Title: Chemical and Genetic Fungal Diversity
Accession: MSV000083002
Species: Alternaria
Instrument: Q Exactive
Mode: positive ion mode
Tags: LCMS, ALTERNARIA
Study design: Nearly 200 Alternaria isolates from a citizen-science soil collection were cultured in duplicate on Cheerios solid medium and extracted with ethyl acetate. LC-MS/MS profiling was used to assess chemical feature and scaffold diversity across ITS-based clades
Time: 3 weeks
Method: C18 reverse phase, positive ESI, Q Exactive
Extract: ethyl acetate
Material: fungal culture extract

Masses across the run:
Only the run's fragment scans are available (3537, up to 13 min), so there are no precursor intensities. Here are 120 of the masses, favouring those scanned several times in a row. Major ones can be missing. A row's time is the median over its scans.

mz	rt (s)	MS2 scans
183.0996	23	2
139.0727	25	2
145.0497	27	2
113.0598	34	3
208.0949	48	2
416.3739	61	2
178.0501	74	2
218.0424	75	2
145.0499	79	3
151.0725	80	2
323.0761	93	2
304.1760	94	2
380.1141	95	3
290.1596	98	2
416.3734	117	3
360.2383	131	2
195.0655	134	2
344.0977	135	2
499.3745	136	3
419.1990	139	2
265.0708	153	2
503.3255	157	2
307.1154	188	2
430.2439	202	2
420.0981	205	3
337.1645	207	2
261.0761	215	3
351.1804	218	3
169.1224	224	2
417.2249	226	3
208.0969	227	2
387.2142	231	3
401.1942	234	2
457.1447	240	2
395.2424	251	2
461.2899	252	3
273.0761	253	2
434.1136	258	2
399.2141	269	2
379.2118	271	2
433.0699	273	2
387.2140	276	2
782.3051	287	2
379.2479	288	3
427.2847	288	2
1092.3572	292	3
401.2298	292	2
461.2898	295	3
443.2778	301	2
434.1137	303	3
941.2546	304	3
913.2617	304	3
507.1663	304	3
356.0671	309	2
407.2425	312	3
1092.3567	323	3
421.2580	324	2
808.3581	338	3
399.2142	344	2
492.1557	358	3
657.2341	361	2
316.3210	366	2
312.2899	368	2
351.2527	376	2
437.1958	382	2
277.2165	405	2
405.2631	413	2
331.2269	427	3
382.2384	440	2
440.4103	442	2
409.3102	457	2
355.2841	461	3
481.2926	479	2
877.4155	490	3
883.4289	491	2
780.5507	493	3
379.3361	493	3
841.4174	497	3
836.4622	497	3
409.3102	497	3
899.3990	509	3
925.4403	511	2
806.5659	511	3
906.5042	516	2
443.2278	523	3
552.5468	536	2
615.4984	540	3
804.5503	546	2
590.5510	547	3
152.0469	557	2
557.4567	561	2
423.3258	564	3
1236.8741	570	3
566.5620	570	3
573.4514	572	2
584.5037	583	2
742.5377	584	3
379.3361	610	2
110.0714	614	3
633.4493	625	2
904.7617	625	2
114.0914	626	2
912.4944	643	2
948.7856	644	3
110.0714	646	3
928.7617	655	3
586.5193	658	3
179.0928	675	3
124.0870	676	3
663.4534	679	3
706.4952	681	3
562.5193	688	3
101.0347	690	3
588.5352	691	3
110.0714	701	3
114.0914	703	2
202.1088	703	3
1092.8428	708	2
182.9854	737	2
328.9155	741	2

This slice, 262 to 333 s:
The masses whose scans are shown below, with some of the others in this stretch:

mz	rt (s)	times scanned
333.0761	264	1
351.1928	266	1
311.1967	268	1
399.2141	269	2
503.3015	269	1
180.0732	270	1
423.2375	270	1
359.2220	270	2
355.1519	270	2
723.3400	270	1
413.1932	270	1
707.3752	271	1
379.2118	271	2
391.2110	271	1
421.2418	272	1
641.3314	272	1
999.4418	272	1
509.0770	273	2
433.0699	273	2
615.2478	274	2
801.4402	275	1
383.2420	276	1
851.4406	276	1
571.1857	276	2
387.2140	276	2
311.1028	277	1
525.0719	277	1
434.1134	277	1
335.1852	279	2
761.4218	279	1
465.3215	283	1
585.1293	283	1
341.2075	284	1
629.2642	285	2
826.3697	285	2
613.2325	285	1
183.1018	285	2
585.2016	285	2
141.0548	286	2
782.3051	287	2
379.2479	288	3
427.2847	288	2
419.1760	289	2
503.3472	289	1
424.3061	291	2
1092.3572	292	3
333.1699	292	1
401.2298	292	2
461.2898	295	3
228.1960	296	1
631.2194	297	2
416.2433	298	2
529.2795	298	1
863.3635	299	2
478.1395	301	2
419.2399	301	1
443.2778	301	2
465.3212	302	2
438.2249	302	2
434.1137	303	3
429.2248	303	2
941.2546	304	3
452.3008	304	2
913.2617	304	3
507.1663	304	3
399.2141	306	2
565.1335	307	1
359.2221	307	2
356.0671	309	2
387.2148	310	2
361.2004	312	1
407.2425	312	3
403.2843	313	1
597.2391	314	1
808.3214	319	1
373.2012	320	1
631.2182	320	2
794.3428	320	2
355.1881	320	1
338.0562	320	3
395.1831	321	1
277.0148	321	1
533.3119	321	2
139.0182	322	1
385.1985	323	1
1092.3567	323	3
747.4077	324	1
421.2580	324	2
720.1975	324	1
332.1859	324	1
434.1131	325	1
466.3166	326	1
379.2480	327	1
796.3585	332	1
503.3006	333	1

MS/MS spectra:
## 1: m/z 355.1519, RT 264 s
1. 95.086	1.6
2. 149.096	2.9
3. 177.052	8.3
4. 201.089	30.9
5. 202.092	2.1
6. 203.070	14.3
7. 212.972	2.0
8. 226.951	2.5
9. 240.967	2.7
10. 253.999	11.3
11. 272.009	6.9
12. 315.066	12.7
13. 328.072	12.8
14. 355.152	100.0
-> Likely formula C19H24O5 ([M+Na]+, ion C19H24NaO5+).
Peak assignments: 355.152 C19H24NaO5+ precursor; 203.070 C12H11O3+ (C7H13NaO2 lost); 201.089 C11H14NaO2+ (C8H10O3 lost); 177.052 C8H10NaO3+ (C11H14O2 lost); 149.096 C10H13O+; 95.086 C7H11+

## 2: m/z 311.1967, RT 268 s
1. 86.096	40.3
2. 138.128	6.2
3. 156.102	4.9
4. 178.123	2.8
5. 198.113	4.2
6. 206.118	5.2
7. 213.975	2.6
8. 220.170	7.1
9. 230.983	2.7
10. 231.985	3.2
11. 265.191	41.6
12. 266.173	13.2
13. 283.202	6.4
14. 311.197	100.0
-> Likely formula C16H26N2O4 ([M+H]+, ion C16H27N2O4+).
Peak assignments: 311.197 C16H27N2O4+ precursor; 283.202 C15H27N2O3+ (CO lost); 265.191 C15H25N2O2+ (CH2O2 lost); 220.170 C14H22NO+ (C2H5NO3 lost); 206.118 C12H16NO2+ (C4H11NO2 lost); 198.113 C10H16NO3+ (C6H11NO lost); 178.123 C11H16NO+ (C5H11NO3 lost); 156.102 C8H14NO2+ (C8H13NO2 lost); 138.128 C9H16N+ (C7H11NO4 lost); 86.096 C5H12N+

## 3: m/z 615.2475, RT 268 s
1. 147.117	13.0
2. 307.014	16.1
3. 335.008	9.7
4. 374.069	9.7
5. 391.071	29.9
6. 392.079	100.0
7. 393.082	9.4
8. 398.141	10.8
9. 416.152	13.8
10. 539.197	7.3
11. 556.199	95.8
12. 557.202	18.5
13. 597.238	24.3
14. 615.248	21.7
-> Neutral losses: H2O to 597.238. Low-mass fragments fit 147.117 C11H15+.

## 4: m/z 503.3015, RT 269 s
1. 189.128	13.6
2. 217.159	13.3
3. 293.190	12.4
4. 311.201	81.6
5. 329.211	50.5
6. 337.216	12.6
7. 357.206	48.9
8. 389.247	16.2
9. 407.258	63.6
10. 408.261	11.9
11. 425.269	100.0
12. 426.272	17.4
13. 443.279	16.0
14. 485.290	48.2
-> Neutral losses: H2O to 485.290. Formula candidates: C29H43O7+ 0.77; C30H39N4O3+ 0.20. If C29H43O7+: peaks explained: 485.290 C29H41O6+, 443.279 C27H39O5+, 425.269 C27H37O4+, 407.258 C27H35O3+, 389.247 C27H33O2+, 357.206 C22H29O4+, 337.216 C23H29O2+, 329.211 C21H29O3+, 311.201 C21H27O2+, 293.190 C21H25O+, 217.159 C15H21O+, 189.128 C13H17O+.

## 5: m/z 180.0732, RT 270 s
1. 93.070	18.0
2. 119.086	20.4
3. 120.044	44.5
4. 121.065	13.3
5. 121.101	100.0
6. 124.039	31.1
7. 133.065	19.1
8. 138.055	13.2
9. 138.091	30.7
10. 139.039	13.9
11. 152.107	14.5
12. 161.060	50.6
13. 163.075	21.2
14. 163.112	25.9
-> Low-mass fragments fit 119.086 C9H11+.

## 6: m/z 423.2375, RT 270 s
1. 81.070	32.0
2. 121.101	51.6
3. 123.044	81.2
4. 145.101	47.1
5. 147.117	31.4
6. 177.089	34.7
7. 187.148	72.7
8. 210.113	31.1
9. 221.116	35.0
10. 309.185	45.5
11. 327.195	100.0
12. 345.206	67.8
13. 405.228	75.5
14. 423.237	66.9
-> Likely formula C23H34O7 ([M+H]+, ion C23H35O7+).
Peak assignments: 423.237 C23H35O7+ precursor; 405.228 C23H33O6+ (H2O lost); 345.206 C21H29O4+ (C2H6O3 lost); 327.195 C21H27O3+; 309.185 C21H25O2+; 221.116 C13H17O3+; 187.148 C14H19+; 147.117 C11H15+; 145.101 C11H13+; 123.044 C7H7O2+; 121.101 C9H13+; 81.070 C6H9+

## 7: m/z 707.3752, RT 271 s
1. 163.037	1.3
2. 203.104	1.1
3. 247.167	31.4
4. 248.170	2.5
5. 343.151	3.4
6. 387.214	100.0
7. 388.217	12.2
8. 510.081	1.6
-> Formula candidates: C39H56NaO10+ 0.12.

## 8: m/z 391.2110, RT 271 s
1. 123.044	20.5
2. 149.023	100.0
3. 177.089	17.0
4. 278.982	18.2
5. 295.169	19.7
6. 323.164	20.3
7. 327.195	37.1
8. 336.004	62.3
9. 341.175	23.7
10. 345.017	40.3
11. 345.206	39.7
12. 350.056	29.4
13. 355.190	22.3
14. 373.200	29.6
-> Likely formula C22H30O6 ([M+H]+, ion C22H31O6+).
Peak assignments: 373.200 C22H29O5+ (H2O lost); 355.190 C22H27O4+ (2 H2O lost); 345.206 C21H29O4+ (CH2O2 lost); 341.175 C21H25O4+; 327.195 C21H27O3+ (CH2O2 + H2O lost); 323.164 C21H23O3+; 295.169 C20H23O2+; 149.023 C8H5O3+; 123.044 C7H7O2+

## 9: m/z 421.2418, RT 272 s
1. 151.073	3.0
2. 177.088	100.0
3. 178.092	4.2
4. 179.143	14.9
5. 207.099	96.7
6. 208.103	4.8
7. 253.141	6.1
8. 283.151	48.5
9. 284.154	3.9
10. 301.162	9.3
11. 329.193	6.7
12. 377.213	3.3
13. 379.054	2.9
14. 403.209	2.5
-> [M+H]+ of C16H32N6O7, probably COCOCN(COC)c1nc(N(COC)COC)nc(N(COC)COC)n1. Likely class: Organonitrogen compounds.
Peak assignments: 329.193 C13H25N6O4+ (C3H8O3 lost); 301.162 C11H21N6O4+ (C5H12O3 lost); 253.141 C9H21N2O6+ (C7H12N4O lost); 207.099 C8H11N6O+; 179.143 C12H19O+; 177.088 C7H9N6+
Possible structures for C16H32N6O7 [M+H]+ (probability): COCOCN(COC)c1nc(N(COC)COC)nc(N(COC)COC)n1 0.75; other 0.25

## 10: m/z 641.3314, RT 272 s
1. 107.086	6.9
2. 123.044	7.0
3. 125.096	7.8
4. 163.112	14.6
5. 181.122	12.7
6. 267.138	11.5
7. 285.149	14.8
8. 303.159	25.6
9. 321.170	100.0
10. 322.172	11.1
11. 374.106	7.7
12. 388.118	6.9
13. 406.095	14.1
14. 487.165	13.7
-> Composition C36H49O10+; not identified further. A better scan would help confirm this.
Peak assignments: 321.170 C18H25O5+; 303.159 C18H23O4+; 285.149 C18H21O3+; 267.138 C18H19O2+; 181.122 C11H17O2+; 163.112 C11H15O+; 125.096 C8H13O+; 123.044 C7H7O2+; 107.086 C8H11+

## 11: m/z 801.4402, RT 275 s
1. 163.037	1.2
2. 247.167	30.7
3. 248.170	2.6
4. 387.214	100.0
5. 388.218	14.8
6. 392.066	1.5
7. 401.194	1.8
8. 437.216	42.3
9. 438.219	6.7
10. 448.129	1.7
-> Best ion formula, uncertain: C42H66NaO13+. This ion alone may not settle the call.
Peak assignments: 387.214 C21H32NaO5+; 247.167 C14H24NaO2+

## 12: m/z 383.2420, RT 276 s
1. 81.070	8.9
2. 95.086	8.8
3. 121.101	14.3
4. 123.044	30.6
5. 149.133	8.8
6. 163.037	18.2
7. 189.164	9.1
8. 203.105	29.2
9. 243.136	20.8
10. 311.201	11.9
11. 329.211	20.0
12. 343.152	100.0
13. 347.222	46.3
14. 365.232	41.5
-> Likely formula C21H34O6 ([M+H]+, ion C21H35O6+).

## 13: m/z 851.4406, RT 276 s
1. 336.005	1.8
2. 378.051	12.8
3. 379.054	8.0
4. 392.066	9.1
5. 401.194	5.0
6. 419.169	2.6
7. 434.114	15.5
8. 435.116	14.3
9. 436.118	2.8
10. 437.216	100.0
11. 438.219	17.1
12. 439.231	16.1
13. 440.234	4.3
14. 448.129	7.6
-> [2M+Na]+ of C22H30N4O4; a weak lead is Tentoxin, CC(C)CC1NC(=O)C(C)N(C)C(=O)CNC(=O)C(=Cc2ccccc2)N(C)C1=O or something close to it. This ion alone may not settle the call.

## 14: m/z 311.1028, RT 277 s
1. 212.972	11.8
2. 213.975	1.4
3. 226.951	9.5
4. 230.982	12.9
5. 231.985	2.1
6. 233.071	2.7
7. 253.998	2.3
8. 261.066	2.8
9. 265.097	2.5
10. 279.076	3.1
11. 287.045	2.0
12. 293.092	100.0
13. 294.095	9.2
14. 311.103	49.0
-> Likely formula C17H14N2O4 ([M+H]+, ion C17H15N2O4+).
Peak assignments: 311.103 C17H15N2O4+ precursor; 293.092 C17H13N2O3+ (H2O lost)
Possible structures for C17H14N2O4 [M+H]+ (probability): COc1cc(C=Cc2nc3c(C(=O)O)cccc3[nH]2)ccc1O 0.41; other 0.59

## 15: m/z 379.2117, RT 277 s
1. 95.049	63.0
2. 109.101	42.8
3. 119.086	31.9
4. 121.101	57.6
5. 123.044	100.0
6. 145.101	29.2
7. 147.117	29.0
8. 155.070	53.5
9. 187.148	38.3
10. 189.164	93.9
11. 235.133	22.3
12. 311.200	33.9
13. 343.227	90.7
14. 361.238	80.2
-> Elutes with scan 13, and together they fit one molecule, C22H30N4O4, as [2M+Na]+ there and [M+H-2H2O]+ here. From this scan alone: Likely formula C21H30O6 ([M+H]+, ion C21H31O6+).
Peak assignments: 235.133 C14H19O3+ (C7H12O3 lost); 189.164 C14H21+ (C7H10O6 lost); 187.148 C14H19+ (C7H12O6 lost); 155.070 C8H11O3+; 147.117 C11H15+; 145.101 C11H13+; 123.044 C7H7O2+; 121.101 C9H13+; 119.086 C9H11+; 109.101 C8H13+; 95.049 C6H7O+

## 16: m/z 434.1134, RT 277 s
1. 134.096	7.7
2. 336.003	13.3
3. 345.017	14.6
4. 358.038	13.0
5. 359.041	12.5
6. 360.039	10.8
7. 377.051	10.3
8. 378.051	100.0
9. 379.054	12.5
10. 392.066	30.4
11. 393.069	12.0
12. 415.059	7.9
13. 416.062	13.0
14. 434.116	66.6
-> Neutral losses: C3H6 to 392.066, C4H8 to 378.051. Low-mass fragments fit 134.096 C9H12N+.

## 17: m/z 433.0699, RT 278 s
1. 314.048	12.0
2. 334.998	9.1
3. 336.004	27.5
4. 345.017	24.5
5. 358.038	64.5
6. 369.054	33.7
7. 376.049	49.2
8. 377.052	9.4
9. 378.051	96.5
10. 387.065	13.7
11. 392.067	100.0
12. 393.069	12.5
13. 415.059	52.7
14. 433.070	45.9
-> Likely formula C19H16N2O8S ([M+H]+, ion C19H17N2O8S+). A better scan would help confirm this.
Peak assignments: 433.070 C19H17N2O8S+ precursor; 415.059 C19H15N2O7S+ (H2O lost); 392.067 C17H16N2O7S+•; 387.065 C18H15N2O6S+ (CH2O2 lost); 378.051 C16H14N2O7S+•; 376.049 C17H14NO7S+ (C2H3NO lost); 369.054 C18H13N2O5S+ (CH2O2 + H2O lost); 358.038 C17H12NO6S+ (C2H5NO2 lost); 345.017 C15H9N2O6S+ (C4H8O2 lost); 336.004 C13H8N2O7S+•; 314.048 C16H12NO4S+ (C3H5NO4 lost)

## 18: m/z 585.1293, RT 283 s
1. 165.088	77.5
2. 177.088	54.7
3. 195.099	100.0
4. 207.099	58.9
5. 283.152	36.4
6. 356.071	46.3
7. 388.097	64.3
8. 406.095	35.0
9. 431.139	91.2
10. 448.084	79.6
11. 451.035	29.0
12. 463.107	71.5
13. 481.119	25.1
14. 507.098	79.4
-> Level 4: C24H18F2N8O8 | [M+H]+.
Peak assignments: 507.098 C22H13F2N8O5+ (C2H6O3 lost); 177.088 C7H9N6+; 165.088 C6H9N6+

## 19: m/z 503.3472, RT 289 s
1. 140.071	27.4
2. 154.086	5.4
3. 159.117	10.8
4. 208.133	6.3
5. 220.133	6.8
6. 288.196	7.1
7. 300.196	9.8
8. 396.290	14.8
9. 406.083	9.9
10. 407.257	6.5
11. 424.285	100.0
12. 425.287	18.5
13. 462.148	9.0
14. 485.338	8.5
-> Composition C29H47N2O5+; not identified further.
Peak assignments: 485.338 C29H45N2O4+ (H2O lost); 424.285 C27H38NO3+; 407.257 C27H35O3+; 396.290 C26H38NO2+ (C3H9NO3 lost); 300.196 C19H26NO2+; 288.196 C18H26NO2+; 220.133 C13H18NO2+; 208.133 C12H18NO2+; 159.117 C12H15+; 154.086 C8H12NO2+; 140.071 C7H10NO2+

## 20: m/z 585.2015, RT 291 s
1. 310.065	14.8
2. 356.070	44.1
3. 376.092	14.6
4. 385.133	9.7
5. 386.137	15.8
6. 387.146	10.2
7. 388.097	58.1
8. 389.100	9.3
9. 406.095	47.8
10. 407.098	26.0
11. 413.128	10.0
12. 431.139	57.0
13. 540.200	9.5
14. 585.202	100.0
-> The ion is best explained as C26H27F2N8O6+.
Peak assignments: 585.202 C26H27F2N8O6+ precursor; 540.200 C25H27FN7O6+ (CFN lost)

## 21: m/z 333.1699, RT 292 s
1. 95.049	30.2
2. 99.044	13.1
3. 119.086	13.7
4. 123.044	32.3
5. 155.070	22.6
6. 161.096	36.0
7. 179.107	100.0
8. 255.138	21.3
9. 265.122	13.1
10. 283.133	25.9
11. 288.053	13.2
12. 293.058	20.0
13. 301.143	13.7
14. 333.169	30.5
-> Composition C19H25O5+; not identified further.
Peak assignments: 333.169 C19H25O5+ precursor; 301.143 C18H21O4+ (CH4O lost); 283.133 C18H19O3+; 265.122 C18H17O2+; 255.138 C17H19O2+ (C2H6O3 lost); 179.107 C11H15O2+ (C8H10O3 lost); 161.096 C11H13O+ (C8H12O4 lost); 155.070 C8H11O3+ (C11H14O2 lost); 123.044 C7H7O2+; 119.086 C9H11+; 99.044 C5H7O2+; 95.049 C6H7O+

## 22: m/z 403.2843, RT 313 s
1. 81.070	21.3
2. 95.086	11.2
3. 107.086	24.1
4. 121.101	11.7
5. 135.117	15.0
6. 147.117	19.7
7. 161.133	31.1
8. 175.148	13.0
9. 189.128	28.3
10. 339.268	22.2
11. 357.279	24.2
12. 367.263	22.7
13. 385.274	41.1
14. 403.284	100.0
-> Level 3: related to the [M+H-H2O]+ ion of Methyl Deoxycholate, COC(=O)CCC(C)C1CCC2C3CCC4CC(O)CCC4(C)C3CC(O)C12C, with +O -H2 (+13.9793 Da). Ion formula C25H39O4+. The scaffold is a hypothesis.
Peak assignments: 403.284 C25H39O4+ precursor; 385.274 C25H37O3+ (H2O lost); 357.279 C24H37O2+ (CH2O2 lost); 339.268 C24H35O+ (CH2O2 + H2O lost); 189.128 C13H17O+; 175.148 C13H19+; 161.133 C12H17+; 147.117 C11H15+; 135.117 C10H15+; 121.101 C9H13+; 107.086 C8H11+; 95.086 C7H11+; 81.070 C6H9+

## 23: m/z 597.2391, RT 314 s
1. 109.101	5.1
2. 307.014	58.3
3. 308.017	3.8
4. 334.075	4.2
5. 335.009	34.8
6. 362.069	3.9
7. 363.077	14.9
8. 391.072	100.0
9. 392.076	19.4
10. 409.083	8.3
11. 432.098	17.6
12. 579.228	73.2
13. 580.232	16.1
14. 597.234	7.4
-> Formula only (level 4): C28H30F2N8O5, [M+H]+.
Peak assignments: 597.234 C28H31F2N8O5+ precursor; 579.228 C28H29F2N8O4+ (H2O lost); 409.083 C14H11F2N8O5+ (C14H20 lost); 109.101 C8H13+

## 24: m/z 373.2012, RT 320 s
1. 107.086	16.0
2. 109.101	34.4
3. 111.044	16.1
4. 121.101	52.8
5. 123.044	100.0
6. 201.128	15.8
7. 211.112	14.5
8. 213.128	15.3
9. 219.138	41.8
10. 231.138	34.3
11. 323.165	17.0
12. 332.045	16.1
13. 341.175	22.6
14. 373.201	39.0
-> Composition C22H29O5+; not identified further. Likely class: Prenol lipids.
Peak assignments: 373.201 C22H29O5+ precursor; 341.175 C21H25O4+ (CH4O lost); 323.165 C21H23O3+; 231.138 C15H19O2+ (C7H10O3 lost); 219.138 C14H19O2+ (C8H10O3 lost); 213.128 C15H17O+ (C7H12O4 lost); 211.112 C15H15O+ (C7H14O4 lost); 201.128 C14H17O+ (C8H12O4 lost); 123.044 C7H7O2+; 121.101 C9H13+; 111.044 C6H7O2+; 109.101 C8H13+; 107.086 C8H11+

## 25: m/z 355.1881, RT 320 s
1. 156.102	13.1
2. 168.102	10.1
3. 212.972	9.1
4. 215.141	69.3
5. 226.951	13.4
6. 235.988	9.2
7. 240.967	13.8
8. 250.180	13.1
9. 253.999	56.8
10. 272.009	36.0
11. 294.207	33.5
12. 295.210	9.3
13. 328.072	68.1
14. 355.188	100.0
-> Likely formula C20H28O4 ([M+Na]+, ion C20H28NaO4+). Much of the strong signal is not assigned to this ion.

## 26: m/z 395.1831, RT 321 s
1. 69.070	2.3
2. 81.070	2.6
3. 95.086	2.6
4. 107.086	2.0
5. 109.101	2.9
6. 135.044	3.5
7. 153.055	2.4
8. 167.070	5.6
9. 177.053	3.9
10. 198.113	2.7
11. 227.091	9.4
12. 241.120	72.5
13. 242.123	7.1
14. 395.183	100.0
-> Low-mass fragments fit 167.070 C9H11O3+. Formula candidates: C22H28NaO5+ 0.10.

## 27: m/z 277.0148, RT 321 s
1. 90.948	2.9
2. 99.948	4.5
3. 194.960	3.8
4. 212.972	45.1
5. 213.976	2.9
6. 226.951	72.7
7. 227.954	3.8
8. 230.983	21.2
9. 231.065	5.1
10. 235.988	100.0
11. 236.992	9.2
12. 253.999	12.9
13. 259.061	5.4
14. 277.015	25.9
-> Likely inorganic or metal-containing ion.

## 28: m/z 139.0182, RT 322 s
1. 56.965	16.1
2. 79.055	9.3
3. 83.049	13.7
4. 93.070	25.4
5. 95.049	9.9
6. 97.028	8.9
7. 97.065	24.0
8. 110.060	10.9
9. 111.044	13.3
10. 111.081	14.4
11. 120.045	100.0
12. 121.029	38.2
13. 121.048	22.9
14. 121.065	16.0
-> Reads as calcium adduct ion (CaC4H7N2O+). A better scan would help confirm this.

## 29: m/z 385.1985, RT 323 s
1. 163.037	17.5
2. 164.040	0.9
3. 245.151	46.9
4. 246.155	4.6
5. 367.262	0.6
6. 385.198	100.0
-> Likely formula C21H30O5 ([M+Na]+, ion C21H30NaO5+).
Peak assignments: 385.198 C21H30NaO5+ precursor; 245.151 C14H22NaO2+ (C7H8O3 lost); 163.037 C7H8NaO3+
Possible structures for C21H30O5 [M+Na]+ (probability): Talarolutin A, CC1CC(=O)C2=C(O1)OC1(C)CCC3C(C)(C)C(O)CC(=O)C3(C)C1C2 0.06; CC1CC(=O)C2=C(O1)OC1(C)CCC3(O)C(C)(C)CCC(=O)C3(C)C1C2 0.04; other 0.90

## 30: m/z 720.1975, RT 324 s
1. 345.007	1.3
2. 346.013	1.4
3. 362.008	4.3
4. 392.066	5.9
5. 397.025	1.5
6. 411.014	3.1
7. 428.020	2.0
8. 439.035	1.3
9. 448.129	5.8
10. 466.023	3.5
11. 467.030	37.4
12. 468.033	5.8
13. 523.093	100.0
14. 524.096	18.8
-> Unassigned.

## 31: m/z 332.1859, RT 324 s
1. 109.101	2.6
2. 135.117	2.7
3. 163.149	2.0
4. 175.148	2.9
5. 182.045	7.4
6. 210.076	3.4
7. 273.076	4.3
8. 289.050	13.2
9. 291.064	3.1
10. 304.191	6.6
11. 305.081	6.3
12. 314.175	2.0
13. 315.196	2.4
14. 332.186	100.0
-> Composition C19H26NO4+; not identified further.
Peak assignments: 332.186 C19H26NO4+ precursor; 314.175 C19H24NO3+ (H2O lost); 304.191 C18H26NO3+ (CO lost); 210.076 C10H12NO4+ (C9H14 lost); 182.045 C8H8NO4+ (C11H18 lost); 175.148 C13H19+ (C6H7NO4 lost); 163.149 C12H19+ (C7H7NO4 lost); 135.117 C10H15+ (C9H11NO4 lost); 109.101 C8H13+

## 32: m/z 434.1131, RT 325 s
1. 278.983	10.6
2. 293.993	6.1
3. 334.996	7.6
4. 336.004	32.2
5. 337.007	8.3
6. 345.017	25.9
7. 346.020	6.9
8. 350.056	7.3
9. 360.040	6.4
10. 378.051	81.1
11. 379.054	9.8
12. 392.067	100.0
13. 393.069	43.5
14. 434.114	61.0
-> Neutral losses: C3H6 to 392.067, C4H8 to 378.051.

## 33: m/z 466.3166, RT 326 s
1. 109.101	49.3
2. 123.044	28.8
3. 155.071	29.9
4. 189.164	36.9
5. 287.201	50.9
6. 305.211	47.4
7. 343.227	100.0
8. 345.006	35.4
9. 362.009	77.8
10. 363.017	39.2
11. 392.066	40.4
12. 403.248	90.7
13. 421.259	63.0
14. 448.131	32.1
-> Likely formula C26H40O6 ([M+NH4]+, ion C26H44NO6+).
Peak assignments: 421.259 C24H37O6+ (C2H7N lost); 403.248 C24H35O5+; 305.211 C19H29O3+ (C7H15NO3 lost); 287.201 C19H27O2+ (C7H17NO4 lost); 189.164 C14H21+; 155.071 C8H11O3+; 123.044 C7H7O2+; 109.101 C8H13+

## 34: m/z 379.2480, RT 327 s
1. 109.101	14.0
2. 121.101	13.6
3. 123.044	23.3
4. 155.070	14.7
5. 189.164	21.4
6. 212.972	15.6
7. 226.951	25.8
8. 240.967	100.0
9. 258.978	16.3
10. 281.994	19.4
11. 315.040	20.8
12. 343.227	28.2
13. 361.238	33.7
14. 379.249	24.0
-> Likely formula C22H34O5 ([M+H]+, ion C22H35O5+).

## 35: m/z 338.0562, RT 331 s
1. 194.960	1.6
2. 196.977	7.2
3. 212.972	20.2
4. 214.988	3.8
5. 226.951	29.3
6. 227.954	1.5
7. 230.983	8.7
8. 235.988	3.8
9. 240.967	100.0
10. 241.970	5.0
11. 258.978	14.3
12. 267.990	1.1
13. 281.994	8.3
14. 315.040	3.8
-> Likely inorganic or metal-containing ion.

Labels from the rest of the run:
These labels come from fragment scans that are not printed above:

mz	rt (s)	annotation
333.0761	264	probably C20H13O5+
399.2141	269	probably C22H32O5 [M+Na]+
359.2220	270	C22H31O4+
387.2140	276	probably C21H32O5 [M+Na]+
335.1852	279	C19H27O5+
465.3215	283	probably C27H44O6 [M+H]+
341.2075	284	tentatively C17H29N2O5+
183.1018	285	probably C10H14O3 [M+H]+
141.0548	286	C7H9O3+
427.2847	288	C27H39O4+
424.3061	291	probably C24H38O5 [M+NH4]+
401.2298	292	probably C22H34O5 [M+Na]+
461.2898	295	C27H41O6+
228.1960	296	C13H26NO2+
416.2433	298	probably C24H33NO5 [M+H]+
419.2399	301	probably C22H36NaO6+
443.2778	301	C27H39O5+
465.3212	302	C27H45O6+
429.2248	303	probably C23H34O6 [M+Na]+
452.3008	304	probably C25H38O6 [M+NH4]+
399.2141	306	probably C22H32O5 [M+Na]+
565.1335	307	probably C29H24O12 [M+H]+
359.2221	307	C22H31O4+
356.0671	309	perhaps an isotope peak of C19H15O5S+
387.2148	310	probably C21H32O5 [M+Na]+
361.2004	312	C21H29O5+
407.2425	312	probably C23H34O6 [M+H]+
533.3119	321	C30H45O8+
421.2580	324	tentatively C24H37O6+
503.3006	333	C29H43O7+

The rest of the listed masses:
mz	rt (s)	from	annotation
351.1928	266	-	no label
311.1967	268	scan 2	probably C16H26N2O4 [M+H]+
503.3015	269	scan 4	no label
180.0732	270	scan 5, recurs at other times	no label (perhaps background, or a peak's tail)
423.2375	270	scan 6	probably C23H34O7 [M+H]+
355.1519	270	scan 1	probably C19H24O5 [M+Na]+
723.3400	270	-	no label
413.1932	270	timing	probably [M+Na]+ of the molecule that gives 391.2110 (C22H30O6)
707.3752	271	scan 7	no label
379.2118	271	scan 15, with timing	probably C21H30O6 [M+H]+, though it may just be [M+H-2H2O]+ of the molecule that gives 851.4406 (tentatively Tentoxin or an isomer)
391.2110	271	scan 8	probably C22H30O6 [M+H]+
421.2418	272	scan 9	likely COCOCN(COC)c1nc(N(COC)COC)nc(N(COC)COC)n1, C16H32N6O7 [M+H]+, usually a lab contaminant
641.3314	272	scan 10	probably C36H49O10+
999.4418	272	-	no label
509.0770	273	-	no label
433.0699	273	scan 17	probably C19H16N2O8S [M+H]+
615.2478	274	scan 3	no label
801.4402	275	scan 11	tentatively C42H66NaO13+
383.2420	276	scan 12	probably C21H34O6 [M+H]+
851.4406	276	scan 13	tentatively Tentoxin or an isomer, C22H30N4O4 [2M+Na]+
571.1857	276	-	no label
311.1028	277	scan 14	probably C17H14N2O4 [M+H]+
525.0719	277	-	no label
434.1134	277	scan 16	no label
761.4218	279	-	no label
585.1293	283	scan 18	probably C24H18F2N8O8 [M+H]+
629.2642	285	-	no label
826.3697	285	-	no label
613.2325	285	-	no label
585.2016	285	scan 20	C26H27F2N8O6+
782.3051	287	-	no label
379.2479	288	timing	probably [M+H]+ of the molecule that gives 401.2298 (C22H34O5)
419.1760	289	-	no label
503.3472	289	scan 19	C29H47N2O5+
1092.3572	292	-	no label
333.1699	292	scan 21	C19H25O5+
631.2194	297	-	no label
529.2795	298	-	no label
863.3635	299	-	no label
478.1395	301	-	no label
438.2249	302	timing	probably [M+Na]+ of the molecule that gives 416.2433 (C24H33NO5)
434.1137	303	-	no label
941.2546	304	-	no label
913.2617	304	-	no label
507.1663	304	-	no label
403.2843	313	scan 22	C25H39O4+
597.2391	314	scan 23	probably C28H30F2N8O5 [M+H]+
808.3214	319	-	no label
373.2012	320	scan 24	C22H29O5+
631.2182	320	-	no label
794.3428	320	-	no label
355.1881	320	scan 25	probably C20H28O4 [M+Na]+ (the spectrum may be mixed)
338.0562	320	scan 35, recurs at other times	probably an inorganic or metal-containing ion (perhaps background, or a peak's tail)
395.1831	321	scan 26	no label
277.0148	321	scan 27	probably an inorganic or metal-containing ion
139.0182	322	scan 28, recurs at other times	probably a calcium adduct ion (perhaps background, or a peak's tail)
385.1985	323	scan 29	probably C21H30O5 [M+Na]+
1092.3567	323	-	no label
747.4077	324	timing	probably [2M+Na]+ of the molecule that gives 385.1985 (C21H30O5)
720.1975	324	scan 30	no label
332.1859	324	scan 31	C19H26NO4+
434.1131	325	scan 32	no label
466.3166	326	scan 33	probably C26H40O6 [M+NH4]+
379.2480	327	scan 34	probably C22H34O5 [M+H]+
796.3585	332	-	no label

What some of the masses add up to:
- At 271 s, 2 masses probably come from one molecule, C22H30O6: 391.2110 [M+H]+ and 413.1932 [M+Na]+.
- At 292 s, 2 masses probably come from one molecule, C22H34O5: 401.2298 [M+Na]+ and 379.2479 [M+H]+.
- At 298 s, 2 masses probably come from one molecule, C24H33NO5: 416.2433 [M+H]+ and 438.2249 [M+Na]+.
- At 323 s, 2 masses probably come from one molecule, C21H30O5: 385.1985 [M+Na]+ and 747.4077 [2M+Na]+.